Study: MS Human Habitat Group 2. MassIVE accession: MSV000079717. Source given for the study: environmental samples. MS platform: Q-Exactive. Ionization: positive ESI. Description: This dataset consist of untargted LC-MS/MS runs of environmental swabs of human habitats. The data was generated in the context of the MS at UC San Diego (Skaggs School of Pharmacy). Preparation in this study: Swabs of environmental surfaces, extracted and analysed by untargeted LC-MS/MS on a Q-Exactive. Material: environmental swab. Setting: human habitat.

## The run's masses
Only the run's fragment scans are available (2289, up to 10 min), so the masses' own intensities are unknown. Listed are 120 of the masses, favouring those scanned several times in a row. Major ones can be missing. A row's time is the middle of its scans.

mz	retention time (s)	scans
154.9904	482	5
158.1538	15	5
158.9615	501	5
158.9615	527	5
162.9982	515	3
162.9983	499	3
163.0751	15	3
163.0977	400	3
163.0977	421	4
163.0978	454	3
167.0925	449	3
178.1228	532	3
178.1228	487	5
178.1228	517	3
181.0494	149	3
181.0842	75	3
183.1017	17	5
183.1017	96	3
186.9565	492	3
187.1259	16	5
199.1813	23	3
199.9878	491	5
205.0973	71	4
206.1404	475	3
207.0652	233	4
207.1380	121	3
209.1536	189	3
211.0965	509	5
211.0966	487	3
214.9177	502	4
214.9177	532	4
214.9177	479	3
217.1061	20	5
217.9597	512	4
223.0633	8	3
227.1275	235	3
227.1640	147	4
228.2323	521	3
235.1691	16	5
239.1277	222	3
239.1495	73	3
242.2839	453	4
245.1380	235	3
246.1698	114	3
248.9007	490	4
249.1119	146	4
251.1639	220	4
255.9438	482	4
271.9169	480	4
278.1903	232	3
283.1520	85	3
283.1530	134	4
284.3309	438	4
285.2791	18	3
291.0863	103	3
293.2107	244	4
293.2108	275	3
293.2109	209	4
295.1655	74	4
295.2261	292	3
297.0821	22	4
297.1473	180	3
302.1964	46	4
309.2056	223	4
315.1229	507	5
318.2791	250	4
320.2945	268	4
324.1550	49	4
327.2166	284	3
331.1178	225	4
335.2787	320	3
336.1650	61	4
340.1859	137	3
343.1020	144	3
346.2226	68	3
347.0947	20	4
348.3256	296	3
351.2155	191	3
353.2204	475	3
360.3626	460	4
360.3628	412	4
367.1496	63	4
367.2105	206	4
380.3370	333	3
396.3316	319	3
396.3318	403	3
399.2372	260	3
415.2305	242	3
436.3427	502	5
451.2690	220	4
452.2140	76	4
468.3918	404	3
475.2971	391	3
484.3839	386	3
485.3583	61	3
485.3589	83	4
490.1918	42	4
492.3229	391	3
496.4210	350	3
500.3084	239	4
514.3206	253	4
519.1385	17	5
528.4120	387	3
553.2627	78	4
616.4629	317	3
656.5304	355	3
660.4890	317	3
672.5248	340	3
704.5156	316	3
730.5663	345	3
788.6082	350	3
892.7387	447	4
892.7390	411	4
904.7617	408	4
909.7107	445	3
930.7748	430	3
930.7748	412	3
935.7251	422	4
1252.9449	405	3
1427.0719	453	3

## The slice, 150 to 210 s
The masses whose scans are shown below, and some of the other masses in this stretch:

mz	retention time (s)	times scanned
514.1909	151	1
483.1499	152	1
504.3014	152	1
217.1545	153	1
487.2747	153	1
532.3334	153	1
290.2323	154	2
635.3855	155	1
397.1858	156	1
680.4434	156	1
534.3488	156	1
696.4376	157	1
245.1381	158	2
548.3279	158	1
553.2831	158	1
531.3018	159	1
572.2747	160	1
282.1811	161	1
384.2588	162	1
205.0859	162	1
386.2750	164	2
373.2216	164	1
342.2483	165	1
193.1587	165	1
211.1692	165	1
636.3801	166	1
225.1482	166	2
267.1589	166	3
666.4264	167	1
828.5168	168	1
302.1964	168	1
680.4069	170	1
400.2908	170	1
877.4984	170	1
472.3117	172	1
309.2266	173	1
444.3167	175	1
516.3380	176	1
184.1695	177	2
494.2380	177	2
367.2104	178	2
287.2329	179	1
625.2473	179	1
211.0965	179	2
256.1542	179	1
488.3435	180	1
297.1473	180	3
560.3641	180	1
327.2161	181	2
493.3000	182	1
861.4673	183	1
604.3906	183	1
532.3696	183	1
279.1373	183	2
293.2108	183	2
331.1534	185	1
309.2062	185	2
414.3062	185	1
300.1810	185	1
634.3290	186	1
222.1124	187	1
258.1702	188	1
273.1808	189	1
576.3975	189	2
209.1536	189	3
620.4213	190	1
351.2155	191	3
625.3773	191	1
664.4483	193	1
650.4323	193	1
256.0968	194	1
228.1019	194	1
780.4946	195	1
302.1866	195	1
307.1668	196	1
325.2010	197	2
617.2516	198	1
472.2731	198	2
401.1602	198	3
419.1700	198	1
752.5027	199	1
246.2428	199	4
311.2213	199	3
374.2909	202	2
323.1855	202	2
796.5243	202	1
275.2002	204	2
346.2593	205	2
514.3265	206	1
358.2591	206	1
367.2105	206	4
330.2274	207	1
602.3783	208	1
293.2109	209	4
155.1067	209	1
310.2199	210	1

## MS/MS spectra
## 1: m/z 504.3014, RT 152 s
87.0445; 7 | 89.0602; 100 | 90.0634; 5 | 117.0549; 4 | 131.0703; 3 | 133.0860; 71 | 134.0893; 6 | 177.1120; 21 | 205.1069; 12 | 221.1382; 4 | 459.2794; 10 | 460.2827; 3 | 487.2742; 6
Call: Ion C21H46NO12+, likely [M+NH4]+ of C21H42O12; structure open. (p = 0.98). Likely class: Carboxylic acids and derivatives.
Chance of each structure for C21H42O12 [M+NH4]+: O=C(O)CCOCCOCCOCCOCCOCCOCCOCCOCCOCCO: 15%; COC(=O)COCCOCCOCCOCCOCCOCCOCCOCCOCCO: 7%; something else: 78%
Fragment ions: 87.0445: C4H7O2+; 89.0602: C4H9O2+; 117.0549: C5H9O3+; 177.1120: C8H17O4+; 205.1069: C9H17O5+; 221.1382: C10H21O5+; 459.2794: C20H43O11+ (CH3NO lost); 487.2742: C21H43O12+ (NH3 lost)

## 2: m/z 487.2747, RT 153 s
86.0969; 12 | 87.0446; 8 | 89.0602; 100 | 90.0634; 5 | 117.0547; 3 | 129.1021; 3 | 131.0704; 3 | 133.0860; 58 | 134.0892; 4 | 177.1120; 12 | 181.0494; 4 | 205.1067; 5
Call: Elutes with scan 1, and together they fit one molecule, C21H42O12, as [M+NH4]+ there and [M+H]+ here. Without that clue: Low-mass fragments fit 89.0602 C4H9O2+, 87.0446 C4H7O2+, 86.0969 C5H12N+.

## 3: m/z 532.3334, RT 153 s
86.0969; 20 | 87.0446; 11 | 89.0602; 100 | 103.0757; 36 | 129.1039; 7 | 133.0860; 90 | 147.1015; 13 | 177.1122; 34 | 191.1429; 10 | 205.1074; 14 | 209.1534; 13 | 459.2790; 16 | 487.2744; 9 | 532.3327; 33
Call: Composition C23H50NO12+; not identified further. (p = 0.99).
Fragment ions: 87.0446: C4H7O2+; 89.0602: C4H9O2+; 103.0757: C5H11O2+; 147.1015: C7H15O3+; 177.1122: C8H17O4+; 191.1429: C13H19O+; 205.1074: C9H17O5+; 209.1534: C13H21O2+; 459.2790: C20H43O11+ (C3H7NO lost); 487.2744: C21H43O12+ (C2H7N lost); 532.3327: precursor

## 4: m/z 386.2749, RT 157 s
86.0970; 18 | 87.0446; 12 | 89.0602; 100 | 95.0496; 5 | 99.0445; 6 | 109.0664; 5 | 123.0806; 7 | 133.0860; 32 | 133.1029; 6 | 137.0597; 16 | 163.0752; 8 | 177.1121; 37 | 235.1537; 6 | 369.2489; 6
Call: Ion C17H40NO8+, likely [M+NH4]+ of C17H36O8; structure open. (p = 0.90). Likely class: Organooxygen compounds.
Chance of each structure for C17H36O8 [M+NH4]+: CC(O)COC(C)COC(C)COCCOCCOCCOCCO (in silico): 7%; CC(CO)OCC(C)OCC(C)OCCOCCOCCOCCO (in silico): 6%; something else: 87%
Fragment ions: 87.0446: C4H7O2+; 89.0602: C4H9O2+; 95.0496: C6H7O+; 99.0445: C5H7O2+; 123.0806: C8H11O+; 137.0597: C8H9O2+; 163.0752: C10H11O2+; 177.1121: C8H17O4+; 369.2489: C17H37O8+ (NH3 lost)

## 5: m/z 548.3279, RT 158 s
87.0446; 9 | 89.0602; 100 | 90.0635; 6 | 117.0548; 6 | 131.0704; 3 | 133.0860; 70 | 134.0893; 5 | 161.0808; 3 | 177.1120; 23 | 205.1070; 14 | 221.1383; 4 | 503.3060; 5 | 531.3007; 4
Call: Ion C23H50NO13+, likely [M+NH4]+ of C23H46O13; structure open. (p = 0.99). Likely class: Carboxylic acids and derivatives.
Chance of each structure for C23H46O13 [M+NH4]+: O=C(O)CCOCCOCCOCCOCCOCCOCCOCCOCCOCCOCCO: 20%; COC(=O)COCCOCCOCCOCCOCCOCCOCCOCCOCCOCCO: 12%; O=COCCOCCOCCOCCOCCOCCOCCOCCOCCOCCOCCO (in silico): 11%; something else: 57%
Fragment ions: 87.0446: C4H7O2+; 89.0602: C4H9O2+; 117.0548: C5H9O3+; 177.1120: C8H17O4+; 205.1070: C9H17O5+; 221.1383: C10H21O5+; 503.3060: C22H47O12+ (CH3NO lost); 531.3007: C23H47O13+ (NH3 lost)

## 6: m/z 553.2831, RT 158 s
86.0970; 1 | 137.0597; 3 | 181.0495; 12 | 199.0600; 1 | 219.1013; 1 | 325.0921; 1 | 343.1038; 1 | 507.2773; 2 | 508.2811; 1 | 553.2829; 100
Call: Comes out with scan 5, and together they fit one molecule, C23H46O13, as [M+NH4]+ there and [M+Na]+ here. So this ion is probably C23H46NaO13+.
Fragment ions: 137.0597: C8H9O2+; 181.0495: C9H9O4+; 199.0600: C9H11O5+; 219.1013: C13H15O3+; 507.2773: C22H44NaO11+ (CH2O2 lost); 553.2829: precursor

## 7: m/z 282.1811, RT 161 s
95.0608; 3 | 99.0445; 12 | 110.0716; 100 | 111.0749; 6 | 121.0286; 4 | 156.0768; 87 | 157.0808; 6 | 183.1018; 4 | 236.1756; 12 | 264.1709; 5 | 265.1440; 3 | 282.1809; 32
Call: C14H23N3O3, [M+H]+, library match (level 2). SMILES CCCCCCCC(=O)NC(Cc1c[nH]cn1)C(=O)O.
Fragment ions: 95.0608: C5H7N2+; 99.0445: C5H7O2+; 110.0716: C5H8N3+ histidine immonium; 121.0286: C7H5O2+; 156.0768: C6H10N3O2+ from *NC(Cc1c[nH]cn1)C(=O)O; 183.1018: C10H15O3+ (C4H9N3 lost); 236.1756: C13H22N3O+ (CH2O2 lost); 264.1709: C14H22N3O2+ (H2O lost); 282.1809: precursor

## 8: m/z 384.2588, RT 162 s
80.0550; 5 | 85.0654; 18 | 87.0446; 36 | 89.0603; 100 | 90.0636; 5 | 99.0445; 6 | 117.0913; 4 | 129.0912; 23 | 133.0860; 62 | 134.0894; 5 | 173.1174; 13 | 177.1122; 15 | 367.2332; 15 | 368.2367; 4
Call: Ion C17H38NO8+, likely [M+NH4]+ of C17H34O8; structure open. (p = 0.94).
Chance of each structure for C17H34O8 [M+NH4]+: C=CCOCCOCCOCCOCCOCCOCCOCCO: 25%; 1,4,7,10,13,16,19,22-octaoxacyclopentacosane, C1COCCOCCOCCOCCOCCOCCOCCOC1: 5%; something else: 70%
Fragment ions: 85.0654: C5H9O+; 87.0446: C4H7O2+; 89.0603: C4H9O2+; 99.0445: C5H7O2+; 117.0913: C6H13O2+; 129.0912: C7H13O2+; 173.1174: C9H17O3+; 177.1122: C8H17O4+; 367.2332: C17H35O8+ (NH3 lost)

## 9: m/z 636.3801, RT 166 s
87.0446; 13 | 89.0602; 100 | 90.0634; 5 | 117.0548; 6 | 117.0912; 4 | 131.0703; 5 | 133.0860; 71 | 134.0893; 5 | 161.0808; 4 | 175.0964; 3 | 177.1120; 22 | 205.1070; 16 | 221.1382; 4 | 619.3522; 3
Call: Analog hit: HO-PEG13-OH | OCCOCCOCCOCCOCCOCCOCCOCCOCCOCCOCCOCCOCCO | [M+NH4]+ | delta +27.9949 | +CO. That gives C27H54O15 ([M+NH4]+). The link is tentative.
Fragment ions: 87.0446: C4H7O2+; 89.0602: C4H9O2+; 117.0548: C5H9O3+; 117.0912: C6H13O2+; 161.0808: C7H13O4+; 177.1120: C8H17O4+; 205.1070: C9H17O5+; 221.1382: C10H21O5+

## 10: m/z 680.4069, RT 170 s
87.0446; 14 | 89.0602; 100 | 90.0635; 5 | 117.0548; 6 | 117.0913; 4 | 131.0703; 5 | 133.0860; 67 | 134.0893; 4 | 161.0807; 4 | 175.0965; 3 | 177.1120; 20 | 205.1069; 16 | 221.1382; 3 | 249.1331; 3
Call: Ion C29H62NO16+, likely [M+NH4]+ of C29H58O16; structure open. (p = 0.84). Likely class: Carboxylic acids and derivatives.
Chance of each structure for C29H58O16 [M+NH4]+: O=C(O)CCOCCOCCOCCOCCOCCOCCOCCOCCOCCOCCOCCOCCOCCO: 21%; COC(=O)COCCOCCOCCOCCOCCOCCOCCOCCOCCOCCOCCOCCOCCO: 11%; O=COCCOCCOCCOCCOCCOCCOCCOCCOCCOCCOCCOCCOCCOCCO (in silico): 4%; something else: 64%
Fragment ions: 87.0446: C4H7O2+; 89.0602: C4H9O2+; 117.0548: C5H9O3+; 117.0913: C6H13O2+; 131.0703: C6H11O3+; 161.0807: C7H13O4+; 177.1120: C8H17O4+; 205.1069: C9H17O5+

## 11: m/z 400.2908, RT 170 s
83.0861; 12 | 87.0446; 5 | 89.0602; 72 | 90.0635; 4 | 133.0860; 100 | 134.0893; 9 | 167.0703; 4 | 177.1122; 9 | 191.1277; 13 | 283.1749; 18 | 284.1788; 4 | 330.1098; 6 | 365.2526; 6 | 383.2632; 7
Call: Ion C18H42NO8+, likely [M+NH4]+ of C18H38O8; structure open. (p = 0.99). Likely class: Organooxygen compounds.
Fragment ions: 83.0861: C6H11+; 87.0446: C4H7O2+; 89.0602: C4H9O2+; 177.1122: C8H17O4+; 191.1277: C9H19O4+; 283.1749: C12H27O7+; 365.2526: C18H37O7+ (H2O + NH3 lost); 383.2632: C18H39O8+ (NH3 lost)

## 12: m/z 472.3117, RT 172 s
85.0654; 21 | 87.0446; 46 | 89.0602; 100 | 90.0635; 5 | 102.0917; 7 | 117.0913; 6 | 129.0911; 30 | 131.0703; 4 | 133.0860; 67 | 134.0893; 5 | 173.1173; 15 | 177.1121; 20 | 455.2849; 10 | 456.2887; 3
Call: Ion C21H46NO10+, likely [M+NH4]+ of C21H42O10; structure open. (p = 0.95). Likely class: Organooxygen compounds.
Chance of each structure for C21H42O10 [M+NH4]+: C=CCOCCOCCOCCOCCOCCOCCOCCOCCOCCO: 46%; something else: 54%
Fragment ions: 85.0654: C5H9O+; 87.0446: C4H7O2+; 89.0602: C4H9O2+; 117.0913: C6H13O2+; 129.0911: C7H13O2+; 131.0703: C6H11O3+; 173.1173: C9H17O3+; 177.1121: C8H17O4+; 455.2849: C21H43O10+ (NH3 lost)

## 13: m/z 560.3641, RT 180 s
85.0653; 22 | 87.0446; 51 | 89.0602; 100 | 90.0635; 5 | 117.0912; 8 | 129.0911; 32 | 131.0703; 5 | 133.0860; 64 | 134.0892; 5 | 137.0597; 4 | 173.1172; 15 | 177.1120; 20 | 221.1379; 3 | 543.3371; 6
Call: Ion C25H54NO12+, likely [M+NH4]+ of C25H50O12; structure open. (p = 0.95). Likely class: Organooxygen compounds.
Chance of each structure for C25H50O12 [M+NH4]+: C=CCOCCOCCOCCOCCOCCOCCOCCOCCOCCOCCOCCO: 44%; CC(C)(C)OC(=O)CCOCCOCCOCCOCCOCCOCCOCCOCCOCCO: 5%; C=C(C)OCCOCCOCCOCCOCCOCCOCCOCCOCCOCCOCCO (in silico): 3%; something else: 48%
Fragment ions: 85.0653: C5H9O+; 87.0446: C4H7O2+; 89.0602: C4H9O2+; 117.0912: C6H13O2+; 129.0911: C7H13O2+; 131.0703: C6H11O3+; 173.1172: C9H17O3+; 177.1120: C8H17O4+; 543.3371: C25H51O12+ (NH3 lost)

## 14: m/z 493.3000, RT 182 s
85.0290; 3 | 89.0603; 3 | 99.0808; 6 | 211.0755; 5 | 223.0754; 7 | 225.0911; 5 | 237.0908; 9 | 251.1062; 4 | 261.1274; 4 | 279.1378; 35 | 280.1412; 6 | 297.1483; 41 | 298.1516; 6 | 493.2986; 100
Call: Tentative composition C22H46NaO10+. Another ion of the same compound would help confirm this.

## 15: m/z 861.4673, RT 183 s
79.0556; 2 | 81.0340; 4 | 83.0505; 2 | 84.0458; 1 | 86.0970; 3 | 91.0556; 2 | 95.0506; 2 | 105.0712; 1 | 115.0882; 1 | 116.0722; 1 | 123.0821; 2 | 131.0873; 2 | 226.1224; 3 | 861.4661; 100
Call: Low-mass fragments fit 86.0970 C5H12N+, 81.0340 C5H5O+.

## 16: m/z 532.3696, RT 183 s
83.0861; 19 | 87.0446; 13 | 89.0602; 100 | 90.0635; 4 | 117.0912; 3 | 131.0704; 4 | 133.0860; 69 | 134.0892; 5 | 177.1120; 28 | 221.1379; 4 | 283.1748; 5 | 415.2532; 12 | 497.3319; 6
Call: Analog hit: dodecaethylene glycol | OCCOCCOCCOCCOCCOCCOCCOCCOCCOCCOCCOCCO | [M+NH4]+ | delta -31.9898 | -O2. Ion C24H54NO11+, neutral C24H50O11. The scaffold is a hypothesis.
Fragment ions: 87.0446: C4H7O2+; 89.0602: C4H9O2+; 117.0912: C6H13O2+; 131.0704: C6H11O3+; 177.1120: C8H17O4+; 221.1379: C10H21O5+

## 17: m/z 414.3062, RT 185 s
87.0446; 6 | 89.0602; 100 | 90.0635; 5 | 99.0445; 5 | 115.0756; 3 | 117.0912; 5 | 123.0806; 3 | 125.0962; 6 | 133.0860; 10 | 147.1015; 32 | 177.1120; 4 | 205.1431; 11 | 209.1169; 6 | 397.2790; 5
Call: Ion C19H44NO8+, likely [M+NH4]+ of C19H40O8; structure open. (p = 0.92).
Fragment ions: 87.0446: C4H7O2+; 89.0602: C4H9O2+; 99.0445: C5H7O2+; 117.0912: C6H13O2+; 125.0962: C8H13O+; 147.1015: C7H15O3+; 205.1431: C10H21O4+; 209.1169: C12H17O3+; 397.2790: C19H41O8+ (NH3 lost)

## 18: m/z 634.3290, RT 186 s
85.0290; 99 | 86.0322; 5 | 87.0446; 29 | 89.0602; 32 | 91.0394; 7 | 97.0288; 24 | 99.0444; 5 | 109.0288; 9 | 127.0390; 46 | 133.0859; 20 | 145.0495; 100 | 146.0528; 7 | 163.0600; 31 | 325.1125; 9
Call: Ion C26H52NO16+, likely [M+NH4]+ of C26H48O16; structure open. (p = 0.99).
Chance of each structure for C26H48O16 [M+NH4]+: CCCCCCCCOC1OC(COC2OC(COC3OC(CO)C(O)C(O)C3O)C(O)C(O)C2O)C(O)C(O)C1O: 9%; CCCCCCCCOC1OC(COC2OC(CO)C(O)C(O)C2O)C(O)C(OC2OC(CO)C(O)C(O)C2O)C1O: 7%; CCCCCCCCOC1OC(CO)C(OC2OC(CO)C(OC3OC(CO)C(O)C(O)C3O)C(O)C2O)C(O)C1O: 4%; something else: 80%
Fragment ions: 85.0290: C4H5O2+; 87.0446: C4H7O2+; 89.0602: C4H9O2+; 91.0394: C3H7O3+; 97.0288: C5H5O2+; 99.0444: C5H7O2+; 109.0288: C6H5O2+; 127.0390: C6H7O3+; 145.0495: C6H9O4+; 163.0600: C6H11O5+; 325.1125: C12H21O10+

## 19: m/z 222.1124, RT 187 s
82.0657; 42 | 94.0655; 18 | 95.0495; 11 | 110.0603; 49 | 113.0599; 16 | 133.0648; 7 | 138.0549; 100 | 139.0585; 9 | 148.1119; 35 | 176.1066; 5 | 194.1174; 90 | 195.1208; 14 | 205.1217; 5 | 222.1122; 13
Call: Composition C12H16NO3+; not identified further. (p = 0.99).
Fragment ions: 82.0657: C5H8N+; 94.0655: C6H8N+; 95.0495: C6H7O+; 110.0603: C6H8NO+; 113.0599: C6H9O2+; 133.0648: C9H9O+ (C3H7NO2 lost); 138.0549: C7H8NO2+ (C5H8O lost); 148.1119: C10H14N+ (C2H2O3 lost); 176.1066: C11H14NO+ (CH2O2 lost); 194.1174: C11H16NO2+ (CO lost); 222.1122: precursor

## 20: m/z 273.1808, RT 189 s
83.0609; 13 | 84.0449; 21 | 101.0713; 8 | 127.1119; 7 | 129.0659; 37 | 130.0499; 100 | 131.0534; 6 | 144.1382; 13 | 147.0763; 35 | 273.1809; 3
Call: Level 2: C13H24N2O4 | [M+H]+ | CCCCCCCC(=O)NC(CCC(N)=O)C(=O)O.
Fragment ions: 83.0609: C4H7N2+; 84.0449: C4H6NO+; 101.0713: C4H9N2O+; 127.1119: C8H15O+ from *C(=O)CCCCCCC; 129.0659: C5H9N2O2+; 130.0499: C5H8NO3+ from *C(CCC(N)=O)C(=O)O; 144.1382: C8H18NO+ from *NC(=O)CCCCCCC; 147.0763: C5H11N2O3+ from *NC(CCC(N)=O)C(=O)O; 273.1809: precursor

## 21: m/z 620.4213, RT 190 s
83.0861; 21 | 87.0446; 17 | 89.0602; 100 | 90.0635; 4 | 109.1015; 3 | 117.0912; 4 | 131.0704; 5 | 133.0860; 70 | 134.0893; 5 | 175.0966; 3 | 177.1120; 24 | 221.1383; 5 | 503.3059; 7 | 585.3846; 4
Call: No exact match. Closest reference: dodecaethylene glycol, OCCOCCOCCOCCOCCOCCOCCOCCOCCOCCOCCOCCO ([M+NH4]+ 564.3590), shifted by +56.0626 (+C4H8). So [M+NH4]+ of C28H58O13. Treat the relationship as a lead only.
Fragment ions: 87.0446: C4H7O2+; 89.0602: C4H9O2+; 117.0912: C6H13O2+; 131.0704: C6H11O3+; 175.0966: C8H15O4+; 177.1120: C8H17O4+; 221.1383: C10H21O5+; 503.3059: C22H47O12+

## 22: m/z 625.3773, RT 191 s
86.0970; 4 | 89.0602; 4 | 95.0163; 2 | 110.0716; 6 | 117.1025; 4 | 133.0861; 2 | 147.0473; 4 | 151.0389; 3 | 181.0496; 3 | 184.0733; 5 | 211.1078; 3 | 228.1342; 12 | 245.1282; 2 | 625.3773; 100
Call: Elutes with scan 21, and the two masses fit one molecule, C28H58O13, as [M+NH4]+ there and [M+Na]+ here. Going by this scan only: Low-mass fragments fit 117.1025 C5H13N2O+, 89.0602 C4H9O2+, 86.0970 C5H12N+.

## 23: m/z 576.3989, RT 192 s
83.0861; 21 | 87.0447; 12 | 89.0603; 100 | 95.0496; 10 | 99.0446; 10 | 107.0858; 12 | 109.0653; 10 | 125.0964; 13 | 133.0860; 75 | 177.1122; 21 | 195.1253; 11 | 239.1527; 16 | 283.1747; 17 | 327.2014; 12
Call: Low-mass fragments fit 125.0964 C8H13O+, 109.0653 C7H9O+, 107.0858 C8H11+, 99.0446 C5H7O2+, 95.0496 C6H7O+, 89.0603 C4H9O2+, 87.0447 C4H7O2+, 83.0861 C6H11+. Tentative formulas, best first: C28H60NNaO7P+ 0.12.

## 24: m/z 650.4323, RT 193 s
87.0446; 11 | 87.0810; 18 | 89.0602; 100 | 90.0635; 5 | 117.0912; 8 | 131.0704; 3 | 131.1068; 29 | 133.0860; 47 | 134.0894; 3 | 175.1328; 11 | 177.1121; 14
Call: Ion C29H64NO14+, likely [M+NH4]+ of C29H60O14; structure open. (p = 0.73). Likely class: Organooxygen compounds.
Chance of each structure for C29H60O14 [M+NH4]+: CCCOCCOCCOCCOCCOCCOCCOCCOCCOCCOCCOCCOCCOCCO (in silico): 9%; CC(C)OCCOCCOCCOCCOCCOCCOCCOCCOCCOCCOCCOCCOCCO (in silico): 6%; something else: 85%
Fragment ions: 87.0446: C4H7O2+; 87.0810: C5H11O+; 89.0602: C4H9O2+; 117.0912: C6H13O2+; 131.1068: C7H15O2+; 175.1328: C9H19O3+; 177.1121: C8H17O4+

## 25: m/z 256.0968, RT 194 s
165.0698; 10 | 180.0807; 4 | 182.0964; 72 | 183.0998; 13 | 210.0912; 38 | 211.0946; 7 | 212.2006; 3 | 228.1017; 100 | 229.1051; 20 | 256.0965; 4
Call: Composition C15H14NO3+; not identified further. (p = 0.99).
Fragment ions: 165.0698: C13H9+ (C2H5NO3 lost); 180.0807: C13H10N+ (C2H4O3 lost); 182.0964: C13H12N+ (C2H2O3 lost); 210.0912: C14H12NO+ (CH2O2 lost); 228.1017: C14H14NO2+ (CO lost); 256.0965: precursor

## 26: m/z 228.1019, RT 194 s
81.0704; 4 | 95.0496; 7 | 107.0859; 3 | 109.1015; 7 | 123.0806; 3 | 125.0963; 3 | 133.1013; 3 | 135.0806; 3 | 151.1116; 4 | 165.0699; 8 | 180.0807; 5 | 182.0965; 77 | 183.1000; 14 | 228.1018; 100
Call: Tentative composition C14H14NO2+. (p = 0.77).
Fragment ions: 81.0704: C6H9+; 95.0496: C6H7O+; 123.0806: C8H11O+; 135.0806: C9H11O+ (C5H3NO lost); 165.0699: C13H9+ (CH5NO2 lost); 180.0807: C13H10N+ (CH4O2 lost); 182.0965: C13H12N+ (CH2O2 lost); 228.1018: precursor

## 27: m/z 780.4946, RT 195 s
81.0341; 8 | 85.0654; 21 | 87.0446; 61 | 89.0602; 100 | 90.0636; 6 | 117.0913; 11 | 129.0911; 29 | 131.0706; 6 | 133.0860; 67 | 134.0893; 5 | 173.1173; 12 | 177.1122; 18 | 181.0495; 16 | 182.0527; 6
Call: Ion C35H74NO17+, likely [M+NH4]+ of C35H70O17; structure open. (p = 0.88).
Chance of each structure for C35H70O17 [M+NH4]+: C=CCOCCOCCOCCOCCOCCOCCOCCOCCOCCOCCOCCOCCOCCOCCOCCOCCO: 31%; something else: 69%
Fragment ions: 81.0341: C5H5O+; 85.0654: C5H9O+; 87.0446: C4H7O2+; 89.0602: C4H9O2+; 117.0913: C6H13O2+; 129.0911: C7H13O2+; 131.0706: C6H11O3+; 173.1173: C9H17O3+; 177.1122: C8H17O4+; 181.0495: C9H9O4+

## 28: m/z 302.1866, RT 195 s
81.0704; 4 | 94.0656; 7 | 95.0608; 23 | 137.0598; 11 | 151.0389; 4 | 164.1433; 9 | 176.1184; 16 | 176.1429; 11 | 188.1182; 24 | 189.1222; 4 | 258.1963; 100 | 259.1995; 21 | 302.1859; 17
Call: C17H24N3O2+ fits the precursor's mass; [M+H]+ of C17H23N3O2. Structure not assigned.
Fragment ions: 94.0656: C6H8N+; 95.0608: C5H7N2+; 137.0598: C8H9O2+; 164.1433: C11H18N+; 176.1184: C10H14N3+; 176.1429: C12H18N+; 188.1182: C11H14N3+; 258.1963: C16H24N3+ (CO2 lost); 302.1859: precursor

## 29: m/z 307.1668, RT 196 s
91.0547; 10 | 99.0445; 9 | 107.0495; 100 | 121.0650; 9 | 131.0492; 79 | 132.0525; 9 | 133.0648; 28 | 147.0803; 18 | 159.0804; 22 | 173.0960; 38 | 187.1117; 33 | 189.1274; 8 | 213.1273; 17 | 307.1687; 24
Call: Low-mass fragments fit 121.0650 C8H9O+, 107.0495 C7H7O+, 99.0445 C5H7O2+, 91.0547 C7H7+. Tentative formulas, best first: C14H28O5P+ 0.16.

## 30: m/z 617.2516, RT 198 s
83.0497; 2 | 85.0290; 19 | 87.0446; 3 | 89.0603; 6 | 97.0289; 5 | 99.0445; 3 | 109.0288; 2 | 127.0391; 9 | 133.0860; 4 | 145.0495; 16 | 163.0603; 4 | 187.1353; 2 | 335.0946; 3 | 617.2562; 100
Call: Low-mass fragments fit 127.0391 C6H7O3+, 109.0288 C6H5O2+, 99.0445 C5H7O2+, 97.0289 C5H5O2+, 89.0603 C4H9O2+, 87.0446 C4H7O2+, 85.0290 C4H5O2+, 83.0497 C5H7O+.

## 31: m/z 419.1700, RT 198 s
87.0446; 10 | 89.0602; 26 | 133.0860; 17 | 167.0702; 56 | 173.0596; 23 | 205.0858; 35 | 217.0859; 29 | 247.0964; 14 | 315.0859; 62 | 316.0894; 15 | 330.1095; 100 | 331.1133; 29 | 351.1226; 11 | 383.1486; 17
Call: Likely syringaresinol, COc1cc(C2OCC3C(c4cc(OC)c(O)c(OC)c4)OCC23)cc(OC)c1O or a close isomer (C22H26O8, [M+H]+). (p = 0.78).
Chance of each structure for C22H26O8 [M+H]+: syringaresinol, COc1cc(C2OCC3C(c4cc(OC)c(O)c(OC)c4)OCC23)cc(OC)c1O: 33%; something else: 67%
Fragment ions: 87.0446: C4H7O2+; 89.0602: C4H9O2+; 167.0702: C9H11O3+; 173.0596: C11H9O2+; 205.0858: C12H13O3+; 217.0859: C13H13O3+; 247.0964: C14H15O4+; 315.0859: C17H15O6+; 330.1095: C18H18O6+•; 351.1226: C21H19O5+; 383.1486: C22H23O6+ (2 H2O lost)

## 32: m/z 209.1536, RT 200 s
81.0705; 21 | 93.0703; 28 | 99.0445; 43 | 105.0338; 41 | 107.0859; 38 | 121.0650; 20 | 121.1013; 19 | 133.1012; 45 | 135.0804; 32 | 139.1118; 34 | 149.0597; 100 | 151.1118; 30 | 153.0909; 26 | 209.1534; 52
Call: Ion C13H21O2+, likely [M+H]+ of C13H20O2; structure open. (p = 0.82).
Chance of each structure for C13H20O2 [M+H]+: CC(=O)C=CC12OC1(C)CCCC2(C)C: 7%; CC1=CC(=O)CC(C)(C)C1C=CC(C)O: 6%; something else: 87%
Fragment ions: 81.0705: C6H9+; 93.0703: C7H9+; 99.0445: C5H7O2+; 105.0338: C7H5O+; 107.0859: C8H11+; 121.0650: C8H9O+ (C5H12O lost); 121.1013: C9H13+ (C4H8O2 lost); 135.0804: C9H11O+ (C4H10O lost); 139.1118: C9H15O+ (C4H6O lost); 151.1118: C10H15O+ (C3H6O lost); 153.0909: C9H13O2+ (C4H8 lost); 209.1534: precursor

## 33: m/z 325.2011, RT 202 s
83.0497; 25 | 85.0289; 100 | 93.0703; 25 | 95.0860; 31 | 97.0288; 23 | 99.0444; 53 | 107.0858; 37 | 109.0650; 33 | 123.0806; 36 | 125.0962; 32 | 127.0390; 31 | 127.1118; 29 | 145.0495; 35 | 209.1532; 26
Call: Composition C18H29O5+; not identified further. (p = 1.00).
Fragment ions: 83.0497: C5H7O+; 85.0289: C4H5O2+; 93.0703: C7H9+; 95.0860: C7H11+; 97.0288: C5H5O2+; 99.0444: C5H7O2+; 107.0858: C8H11+; 109.0650: C7H9O+; 123.0806: C8H11O+; 125.0962: C8H13O+; 127.0390: C6H7O3+; 127.1118: C8H15O+; 145.0495: C6H9O4+; 209.1532: C13H21O2+

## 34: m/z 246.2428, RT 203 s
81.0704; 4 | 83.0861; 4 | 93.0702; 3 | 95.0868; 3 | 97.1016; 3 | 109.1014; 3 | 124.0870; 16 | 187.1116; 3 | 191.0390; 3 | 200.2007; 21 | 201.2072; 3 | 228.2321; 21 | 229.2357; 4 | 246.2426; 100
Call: Composition C14H32NO2+; not identified further. (p = 0.97).
Fragment ions: 81.0704: C6H9+; 83.0861: C6H11+; 93.0702: C7H9+; 97.1016: C7H13+; 109.1014: C8H13+; 200.2007: C12H26NO+ (C2H6O lost); 228.2321: C14H30NO+ (H2O lost); 246.2426: precursor

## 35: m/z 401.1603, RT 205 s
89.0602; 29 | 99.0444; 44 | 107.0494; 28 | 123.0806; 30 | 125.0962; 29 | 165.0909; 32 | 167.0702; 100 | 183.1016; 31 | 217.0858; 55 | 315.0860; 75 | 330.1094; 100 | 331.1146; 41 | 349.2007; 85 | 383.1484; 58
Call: Comes out with scan 31, and the two masses fit one molecule, C22H26O8, as [M+H]+ there and [M+H-H2O]+ here. So this ion is probably C22H25O7+.
Fragment ions: 89.0602: C4H9O2+; 99.0444: C5H7O2+; 107.0494: C7H7O+; 123.0806: C8H11O+; 125.0962: C8H13O+; 165.0909: C10H13O2+; 167.0702: C9H11O3+; 183.1016: C10H15O3+; 217.0858: C13H13O3+; 315.0860: C17H15O6+ (C5H10O lost); 330.1094: C18H18O6+•; 383.1484: C22H23O6+ (H2O lost)

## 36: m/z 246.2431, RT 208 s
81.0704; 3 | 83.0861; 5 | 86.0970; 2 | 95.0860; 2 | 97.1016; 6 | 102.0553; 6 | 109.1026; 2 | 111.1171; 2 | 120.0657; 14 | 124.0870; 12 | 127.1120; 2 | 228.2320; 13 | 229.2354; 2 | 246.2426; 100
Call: Tentative composition C14H32NO2+.

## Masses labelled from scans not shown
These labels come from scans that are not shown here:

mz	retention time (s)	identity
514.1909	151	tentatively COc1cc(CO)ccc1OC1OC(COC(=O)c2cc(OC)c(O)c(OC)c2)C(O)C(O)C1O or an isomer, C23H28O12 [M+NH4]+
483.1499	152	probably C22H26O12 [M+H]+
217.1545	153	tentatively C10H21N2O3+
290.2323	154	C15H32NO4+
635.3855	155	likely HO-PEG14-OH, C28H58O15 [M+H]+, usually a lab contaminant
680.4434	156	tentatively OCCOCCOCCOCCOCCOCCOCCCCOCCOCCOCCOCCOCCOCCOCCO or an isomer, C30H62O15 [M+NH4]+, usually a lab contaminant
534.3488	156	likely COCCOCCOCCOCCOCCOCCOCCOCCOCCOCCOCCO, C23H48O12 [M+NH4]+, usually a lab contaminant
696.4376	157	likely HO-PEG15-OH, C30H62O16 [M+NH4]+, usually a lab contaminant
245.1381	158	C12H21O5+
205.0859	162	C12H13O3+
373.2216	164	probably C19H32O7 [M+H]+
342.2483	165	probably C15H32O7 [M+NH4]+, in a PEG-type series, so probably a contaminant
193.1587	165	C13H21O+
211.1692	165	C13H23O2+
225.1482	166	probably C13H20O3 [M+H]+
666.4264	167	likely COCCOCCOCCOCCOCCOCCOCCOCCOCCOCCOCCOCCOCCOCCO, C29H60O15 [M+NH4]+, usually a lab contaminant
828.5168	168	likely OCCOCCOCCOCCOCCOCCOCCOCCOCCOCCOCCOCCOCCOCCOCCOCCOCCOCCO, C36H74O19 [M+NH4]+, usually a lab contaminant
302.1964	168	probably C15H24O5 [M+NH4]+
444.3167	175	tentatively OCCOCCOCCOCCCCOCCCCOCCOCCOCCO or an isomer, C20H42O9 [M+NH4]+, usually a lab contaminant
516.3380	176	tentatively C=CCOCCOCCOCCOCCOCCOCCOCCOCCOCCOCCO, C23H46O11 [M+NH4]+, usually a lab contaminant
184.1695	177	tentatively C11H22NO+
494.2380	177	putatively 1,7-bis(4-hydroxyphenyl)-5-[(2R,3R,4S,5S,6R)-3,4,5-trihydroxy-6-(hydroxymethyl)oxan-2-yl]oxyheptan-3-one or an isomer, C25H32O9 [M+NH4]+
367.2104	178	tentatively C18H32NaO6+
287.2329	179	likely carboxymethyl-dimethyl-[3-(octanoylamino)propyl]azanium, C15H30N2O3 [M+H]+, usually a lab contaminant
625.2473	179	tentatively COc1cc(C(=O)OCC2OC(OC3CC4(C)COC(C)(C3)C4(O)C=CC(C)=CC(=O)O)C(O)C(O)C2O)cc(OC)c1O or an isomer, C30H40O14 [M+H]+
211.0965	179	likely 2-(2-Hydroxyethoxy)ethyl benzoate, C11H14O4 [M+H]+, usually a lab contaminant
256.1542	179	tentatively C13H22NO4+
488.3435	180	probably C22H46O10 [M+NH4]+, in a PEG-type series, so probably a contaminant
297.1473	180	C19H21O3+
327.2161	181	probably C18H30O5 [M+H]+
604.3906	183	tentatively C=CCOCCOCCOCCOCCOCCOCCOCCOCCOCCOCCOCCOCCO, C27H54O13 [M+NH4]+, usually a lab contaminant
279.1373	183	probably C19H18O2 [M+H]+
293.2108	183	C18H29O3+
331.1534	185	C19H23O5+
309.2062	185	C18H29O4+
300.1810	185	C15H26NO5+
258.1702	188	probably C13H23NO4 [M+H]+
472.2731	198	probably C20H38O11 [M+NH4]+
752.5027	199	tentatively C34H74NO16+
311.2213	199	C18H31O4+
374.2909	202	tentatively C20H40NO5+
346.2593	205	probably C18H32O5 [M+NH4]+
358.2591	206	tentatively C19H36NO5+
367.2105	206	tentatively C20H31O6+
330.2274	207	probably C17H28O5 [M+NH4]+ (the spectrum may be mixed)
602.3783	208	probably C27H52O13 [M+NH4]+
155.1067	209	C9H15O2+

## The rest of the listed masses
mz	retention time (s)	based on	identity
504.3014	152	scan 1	probably C21H42O12 [M+NH4]+, in a PEG-type series, so probably a contaminant
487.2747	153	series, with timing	probably [M+H]+ of the molecule that gives 504.3014 (C21H42O12), in a PEG-type series, so probably a contaminant
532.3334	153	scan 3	C23H50NO12+
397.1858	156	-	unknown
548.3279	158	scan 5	probably C23H46O13 [M+NH4]+, in a PEG-type series, so probably a contaminant
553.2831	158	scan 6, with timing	probably [M+Na]+ of the molecule that gives 548.3279 (C23H46O13), in a PEG-type series, so probably a contaminant
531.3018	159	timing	probably [M+H]+ of the molecule that gives 548.3279 (C23H46O13), in a PEG-type series, so probably a contaminant
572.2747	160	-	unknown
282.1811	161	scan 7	putatively CCCCCCCC(=O)NC(Cc1c[nH]cn1)C(=O)O, C14H23N3O3 [M+H]+
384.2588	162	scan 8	probably C17H34O8 [M+NH4]+, in a PEG-type series, so probably a contaminant
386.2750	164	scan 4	probably C17H36O8 [M+NH4]+, in a PEG-type series, so probably a contaminant
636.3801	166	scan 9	probably C27H54O15 [M+NH4]+, in a PEG-type series, so probably a contaminant
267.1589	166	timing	probably [M+H-H2O]+ of the molecule that gives 302.1964 (C15H24O5)
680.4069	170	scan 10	probably C29H58O16 [M+NH4]+, in a PEG-type series, so probably a contaminant
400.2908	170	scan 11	probably C18H38O8 [M+NH4]+, in a PEG-type series, so probably a contaminant
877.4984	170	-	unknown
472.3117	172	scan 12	probably C21H42O10 [M+NH4]+, in a PEG-type series, so probably a contaminant
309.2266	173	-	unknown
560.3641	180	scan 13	probably C25H50O12 [M+NH4]+, in a PEG-type series, so probably a contaminant
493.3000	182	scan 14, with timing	probably [M+Na]+ of the molecule that gives 488.3435 (C22H46O10), in a PEG-type series, so probably a contaminant
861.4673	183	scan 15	unknown
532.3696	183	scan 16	probably C24H50O11 [M+NH4]+, in a PEG-type series, so probably a contaminant
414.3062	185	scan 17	probably C19H40O8 [M+NH4]+
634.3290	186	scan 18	probably C26H48O16 [M+NH4]+
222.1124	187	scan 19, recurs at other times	C12H16NO3+ (perhaps background, or a peak's tail)
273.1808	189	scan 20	putatively CCCCCCCC(=O)NC(CCC(N)=O)C(=O)O, C13H24N2O4 [M+H]+
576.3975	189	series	probably a PEG-type polymer or detergent, one of a series with steps of C2H4O
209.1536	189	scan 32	probably C13H20O2 [M+H]+
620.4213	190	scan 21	probably C28H58O13 [M+NH4]+
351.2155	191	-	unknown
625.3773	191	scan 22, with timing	probably [M+Na]+ of the molecule that gives 620.4213 (C28H58O13)
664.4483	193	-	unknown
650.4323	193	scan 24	probably C29H60O14 [M+NH4]+, in a PEG-type series, so probably a contaminant
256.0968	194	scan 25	C15H14NO3+
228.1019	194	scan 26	tentatively C14H14NO2+
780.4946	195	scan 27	probably C35H70O17 [M+NH4]+, in a PEG-type series, so probably a contaminant
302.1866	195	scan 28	probably C17H23N3O2 [M+H]+
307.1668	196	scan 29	unknown
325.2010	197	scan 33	C18H29O5+
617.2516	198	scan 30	unknown
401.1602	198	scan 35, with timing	probably [M+H-H2O]+ of the molecule that gives 419.1700 (likely syringaresinol or an isomer)
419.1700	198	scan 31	likely syringaresinol or an isomer, C22H26O8 [M+H]+
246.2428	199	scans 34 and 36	C14H32NO2+
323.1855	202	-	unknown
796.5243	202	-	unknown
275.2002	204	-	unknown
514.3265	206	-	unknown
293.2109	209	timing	probably [M+H-2H2O]+ of the molecule that gives 346.2593 (C18H32O5)
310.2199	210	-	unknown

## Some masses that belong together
- At 152 s, 2 masses probably come from one molecule, C21H42O12, in a PEG-type series, so probably a contaminant: 504.3014 [M+NH4]+ and 487.2747 [M+H]+.
- At 158 s, 3 masses probably come from one molecule, C23H46O13, in a PEG-type series, so probably a contaminant: 548.3279 [M+NH4]+, 531.3018 [M+H]+ and 553.2831 [M+Na]+.
- At 168 s, 2 masses probably come from one molecule, C15H24O5: 302.1964 [M+NH4]+ and 267.1589 [M+H-H2O]+.
- At 180 s, 2 masses probably come from one molecule, C22H46O10, in a PEG-type series, so probably a contaminant: 488.3435 [M+NH4]+ and 493.3000 [M+Na]+.
- At 190 s, 2 masses probably come from one molecule, C28H58O13: 620.4213 [M+NH4]+ and 625.3773 [M+Na]+.
- At 198 s, 2 masses probably come from one molecule, likely syringaresinol or an isomer (C22H26O8): 419.1700 [M+H]+ and 401.1602 [M+H-H2O]+.
- At 205 s, 2 masses probably come from one molecule, C18H32O5: 346.2593 [M+NH4]+ and 293.2109 [M+H-2H2O]+.